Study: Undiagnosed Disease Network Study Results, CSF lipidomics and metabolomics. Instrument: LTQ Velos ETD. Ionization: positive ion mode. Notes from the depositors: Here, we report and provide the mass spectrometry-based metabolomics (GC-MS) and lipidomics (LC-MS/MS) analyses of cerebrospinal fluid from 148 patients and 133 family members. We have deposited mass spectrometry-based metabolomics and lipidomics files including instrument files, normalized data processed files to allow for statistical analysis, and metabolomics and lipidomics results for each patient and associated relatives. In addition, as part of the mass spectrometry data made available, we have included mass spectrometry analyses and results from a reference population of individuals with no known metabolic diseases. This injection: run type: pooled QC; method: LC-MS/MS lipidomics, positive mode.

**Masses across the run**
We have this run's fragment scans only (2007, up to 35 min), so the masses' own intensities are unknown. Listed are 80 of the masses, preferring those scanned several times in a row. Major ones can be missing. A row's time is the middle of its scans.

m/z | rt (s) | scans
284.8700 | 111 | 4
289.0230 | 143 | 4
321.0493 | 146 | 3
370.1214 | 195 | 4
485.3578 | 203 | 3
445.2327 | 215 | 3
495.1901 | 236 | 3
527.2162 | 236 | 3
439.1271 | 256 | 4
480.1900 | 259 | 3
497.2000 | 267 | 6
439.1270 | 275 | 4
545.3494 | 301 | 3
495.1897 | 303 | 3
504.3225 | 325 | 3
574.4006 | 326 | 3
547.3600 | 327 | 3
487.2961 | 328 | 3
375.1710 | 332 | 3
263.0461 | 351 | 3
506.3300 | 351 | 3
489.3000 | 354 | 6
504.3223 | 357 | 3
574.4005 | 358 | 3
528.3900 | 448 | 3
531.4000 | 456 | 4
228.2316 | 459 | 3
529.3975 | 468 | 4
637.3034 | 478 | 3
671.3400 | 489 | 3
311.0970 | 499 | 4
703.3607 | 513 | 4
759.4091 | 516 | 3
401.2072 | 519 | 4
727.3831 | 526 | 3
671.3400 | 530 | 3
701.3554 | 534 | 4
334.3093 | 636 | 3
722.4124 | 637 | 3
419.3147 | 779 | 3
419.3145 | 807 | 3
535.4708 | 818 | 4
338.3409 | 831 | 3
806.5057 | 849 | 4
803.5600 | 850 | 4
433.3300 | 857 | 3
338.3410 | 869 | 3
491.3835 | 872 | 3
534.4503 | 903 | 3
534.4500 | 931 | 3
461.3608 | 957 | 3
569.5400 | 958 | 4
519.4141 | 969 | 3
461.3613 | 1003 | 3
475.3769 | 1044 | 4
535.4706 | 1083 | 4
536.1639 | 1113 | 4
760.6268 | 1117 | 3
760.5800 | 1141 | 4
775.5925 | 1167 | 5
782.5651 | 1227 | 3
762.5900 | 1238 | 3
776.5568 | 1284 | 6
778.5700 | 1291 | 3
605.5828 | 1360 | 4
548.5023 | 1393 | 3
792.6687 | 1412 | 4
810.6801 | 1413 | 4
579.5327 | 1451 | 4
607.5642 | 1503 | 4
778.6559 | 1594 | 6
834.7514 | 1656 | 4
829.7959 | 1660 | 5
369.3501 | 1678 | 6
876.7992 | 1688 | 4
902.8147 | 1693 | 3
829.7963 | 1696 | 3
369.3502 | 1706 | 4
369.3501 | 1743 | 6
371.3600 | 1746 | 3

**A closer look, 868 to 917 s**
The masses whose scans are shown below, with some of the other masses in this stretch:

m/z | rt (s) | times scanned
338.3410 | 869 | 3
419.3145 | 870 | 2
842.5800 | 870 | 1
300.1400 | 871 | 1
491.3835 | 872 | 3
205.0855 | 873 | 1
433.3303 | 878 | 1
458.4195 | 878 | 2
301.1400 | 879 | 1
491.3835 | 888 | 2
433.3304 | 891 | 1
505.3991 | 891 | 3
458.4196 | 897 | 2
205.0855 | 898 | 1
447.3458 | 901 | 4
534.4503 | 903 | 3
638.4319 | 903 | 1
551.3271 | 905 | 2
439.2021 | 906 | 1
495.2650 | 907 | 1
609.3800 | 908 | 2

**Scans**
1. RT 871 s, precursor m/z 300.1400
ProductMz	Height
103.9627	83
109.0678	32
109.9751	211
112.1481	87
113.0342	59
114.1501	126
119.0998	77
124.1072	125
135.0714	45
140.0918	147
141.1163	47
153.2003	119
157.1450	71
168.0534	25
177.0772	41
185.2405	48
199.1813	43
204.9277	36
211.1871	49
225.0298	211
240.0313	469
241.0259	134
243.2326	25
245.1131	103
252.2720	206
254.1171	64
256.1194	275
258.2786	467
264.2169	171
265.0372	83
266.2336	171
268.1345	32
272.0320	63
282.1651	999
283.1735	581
No annotation.

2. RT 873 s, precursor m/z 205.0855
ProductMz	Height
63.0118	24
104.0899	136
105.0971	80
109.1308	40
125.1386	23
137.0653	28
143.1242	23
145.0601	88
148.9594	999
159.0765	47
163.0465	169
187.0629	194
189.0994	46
Composition C12H13O3+; not identified further. A better scan would help confirm this. Some main peaks are unassigned, so the spectrum may be mixed.

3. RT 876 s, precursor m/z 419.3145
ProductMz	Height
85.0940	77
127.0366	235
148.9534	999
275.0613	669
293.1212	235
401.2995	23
Composition C26H43O4+; not identified further. A better scan would help confirm this. Some main peaks are unassigned, so the spectrum may be mixed.

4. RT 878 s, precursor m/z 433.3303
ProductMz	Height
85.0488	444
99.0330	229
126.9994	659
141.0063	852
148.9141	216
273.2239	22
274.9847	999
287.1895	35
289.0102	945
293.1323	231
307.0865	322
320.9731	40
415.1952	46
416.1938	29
Best ion formula, uncertain: C27H45O4+. A better scan would help confirm this. Some main peaks are unassigned, so the spectrum may be mixed.

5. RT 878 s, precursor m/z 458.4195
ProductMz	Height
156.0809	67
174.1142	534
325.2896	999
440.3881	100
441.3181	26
Best ion formula, uncertain: C27H56NO4+. A better scan would help confirm this.

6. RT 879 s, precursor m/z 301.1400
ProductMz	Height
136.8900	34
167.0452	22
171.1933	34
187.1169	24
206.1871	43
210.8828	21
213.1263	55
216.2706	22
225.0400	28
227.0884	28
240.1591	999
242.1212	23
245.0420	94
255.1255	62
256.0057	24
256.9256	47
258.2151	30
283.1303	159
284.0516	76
Composition C16H22NaO4+; not identified further. Another ion of the same compound would help confirm this.

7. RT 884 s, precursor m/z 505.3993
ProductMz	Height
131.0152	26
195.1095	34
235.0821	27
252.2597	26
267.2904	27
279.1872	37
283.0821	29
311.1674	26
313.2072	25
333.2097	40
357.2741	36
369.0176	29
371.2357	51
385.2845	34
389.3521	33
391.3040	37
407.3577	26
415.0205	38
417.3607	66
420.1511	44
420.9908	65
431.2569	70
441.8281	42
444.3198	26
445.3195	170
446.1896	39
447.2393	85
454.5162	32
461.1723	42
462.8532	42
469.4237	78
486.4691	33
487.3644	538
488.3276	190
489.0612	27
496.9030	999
Best ion formula, uncertain: C30H53N2O4+. A better scan would help confirm this.

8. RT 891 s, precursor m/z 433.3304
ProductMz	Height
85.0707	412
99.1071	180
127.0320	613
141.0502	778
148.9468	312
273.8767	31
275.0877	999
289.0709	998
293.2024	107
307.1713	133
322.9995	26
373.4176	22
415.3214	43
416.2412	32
Best ion formula, uncertain: C27H45O4+. A better scan would help confirm this. Some main peaks are unassigned, so the spectrum may be mixed.

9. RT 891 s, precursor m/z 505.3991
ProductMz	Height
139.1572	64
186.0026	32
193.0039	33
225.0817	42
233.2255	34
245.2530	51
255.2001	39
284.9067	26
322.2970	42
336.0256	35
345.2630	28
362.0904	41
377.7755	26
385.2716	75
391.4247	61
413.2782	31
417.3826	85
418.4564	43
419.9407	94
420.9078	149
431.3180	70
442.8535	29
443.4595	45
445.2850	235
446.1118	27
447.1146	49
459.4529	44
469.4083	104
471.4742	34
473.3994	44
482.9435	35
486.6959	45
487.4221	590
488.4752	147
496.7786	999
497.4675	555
Best ion formula, uncertain: C30H53N2O4+. A better scan would help confirm this. Some main peaks are unassigned, so the spectrum may be mixed.

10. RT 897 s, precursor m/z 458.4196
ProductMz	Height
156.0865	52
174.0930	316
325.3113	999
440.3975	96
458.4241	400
Best ion formula, uncertain: C27H56NO4+. A better scan would help confirm this.

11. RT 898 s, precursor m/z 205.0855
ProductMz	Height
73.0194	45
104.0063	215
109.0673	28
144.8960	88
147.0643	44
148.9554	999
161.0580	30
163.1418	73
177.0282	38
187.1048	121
Best ion formula, uncertain: C12H13O3+. A better scan would help confirm this. Some main peaks are unassigned, so the spectrum may be mixed.

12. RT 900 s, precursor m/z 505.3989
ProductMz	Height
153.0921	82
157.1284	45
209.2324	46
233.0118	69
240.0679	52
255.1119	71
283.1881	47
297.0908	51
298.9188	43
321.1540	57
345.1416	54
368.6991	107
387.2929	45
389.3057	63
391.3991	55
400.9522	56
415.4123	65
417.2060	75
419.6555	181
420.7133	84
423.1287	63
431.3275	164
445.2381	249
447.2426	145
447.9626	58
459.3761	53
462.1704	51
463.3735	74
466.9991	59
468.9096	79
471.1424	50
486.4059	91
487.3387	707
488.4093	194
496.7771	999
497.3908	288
Best ion formula, uncertain: C30H53N2O4+. A better scan would help confirm this. Some main peaks are unassigned, so the spectrum may be mixed.

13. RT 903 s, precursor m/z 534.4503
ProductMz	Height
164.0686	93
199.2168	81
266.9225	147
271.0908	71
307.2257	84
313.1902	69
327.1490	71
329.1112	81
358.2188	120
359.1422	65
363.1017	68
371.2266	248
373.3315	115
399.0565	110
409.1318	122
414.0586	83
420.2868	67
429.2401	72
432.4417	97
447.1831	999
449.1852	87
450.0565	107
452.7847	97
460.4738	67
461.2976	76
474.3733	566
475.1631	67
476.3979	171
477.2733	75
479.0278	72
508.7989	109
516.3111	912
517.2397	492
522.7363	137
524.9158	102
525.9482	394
Best ion formula, uncertain: C33H60NO4+. A better scan would help confirm this. Some main peaks are unassigned, so the spectrum may be mixed.

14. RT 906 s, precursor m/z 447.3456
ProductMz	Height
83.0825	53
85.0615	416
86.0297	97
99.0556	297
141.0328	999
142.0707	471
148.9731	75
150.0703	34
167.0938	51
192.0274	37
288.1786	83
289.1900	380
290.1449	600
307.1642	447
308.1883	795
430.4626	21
Best ion formula, uncertain: C28H47O4+. A better scan would help confirm this. Some main peaks are unassigned, so the spectrum may be mixed.

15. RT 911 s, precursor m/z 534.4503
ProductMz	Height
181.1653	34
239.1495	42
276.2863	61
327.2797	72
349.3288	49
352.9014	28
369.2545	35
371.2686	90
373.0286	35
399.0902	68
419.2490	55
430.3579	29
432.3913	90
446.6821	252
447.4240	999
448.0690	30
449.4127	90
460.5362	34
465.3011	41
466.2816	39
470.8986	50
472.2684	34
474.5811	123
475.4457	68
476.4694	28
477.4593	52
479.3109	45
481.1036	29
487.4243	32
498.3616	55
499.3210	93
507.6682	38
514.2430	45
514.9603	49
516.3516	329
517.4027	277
Best ion formula, uncertain: C33H60NO4+. A better scan would help confirm this.

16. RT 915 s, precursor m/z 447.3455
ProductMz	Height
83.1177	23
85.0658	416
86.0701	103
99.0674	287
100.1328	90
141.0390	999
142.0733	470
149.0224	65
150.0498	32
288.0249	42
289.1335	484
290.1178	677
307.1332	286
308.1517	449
Best ion formula, uncertain: C28H47O4+. A better scan would help confirm this. Some main peaks are unassigned, so the spectrum may be mixed.

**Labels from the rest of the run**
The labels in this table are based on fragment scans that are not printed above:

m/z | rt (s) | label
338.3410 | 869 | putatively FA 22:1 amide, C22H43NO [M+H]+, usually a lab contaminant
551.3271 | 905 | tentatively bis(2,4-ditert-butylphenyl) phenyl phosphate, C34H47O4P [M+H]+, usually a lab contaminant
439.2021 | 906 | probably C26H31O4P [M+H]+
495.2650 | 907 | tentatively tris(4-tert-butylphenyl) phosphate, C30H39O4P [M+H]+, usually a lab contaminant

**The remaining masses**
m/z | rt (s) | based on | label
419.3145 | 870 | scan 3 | probably C26H43O4+ (the spectrum may be mixed)
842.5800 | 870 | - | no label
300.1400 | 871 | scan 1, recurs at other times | no label (perhaps background, or a peak's tail)
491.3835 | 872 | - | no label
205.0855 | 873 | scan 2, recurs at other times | probably C12H13O3+ (the spectrum may be mixed) (perhaps background, or a peak's tail)
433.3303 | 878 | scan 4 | tentatively C27H45O4+ (the spectrum may be mixed)
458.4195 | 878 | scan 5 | tentatively C27H56NO4+
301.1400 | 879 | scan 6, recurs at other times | probably C16H22NaO4+ (perhaps background, or a peak's tail)
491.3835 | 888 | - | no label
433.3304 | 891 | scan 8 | tentatively C27H45O4+ (the spectrum may be mixed)
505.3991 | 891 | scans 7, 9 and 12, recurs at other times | tentatively C30H53N2O4+ (perhaps background, or a peak's tail)
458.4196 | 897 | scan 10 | tentatively C27H56NO4+
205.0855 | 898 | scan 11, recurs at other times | tentatively C12H13O3+ (the spectrum may be mixed) (perhaps background, or a peak's tail)
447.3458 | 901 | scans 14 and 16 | tentatively C28H47O4+ (the spectrum may be mixed)
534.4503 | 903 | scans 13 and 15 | tentatively C33H60NO4+ (the spectrum may be mixed)
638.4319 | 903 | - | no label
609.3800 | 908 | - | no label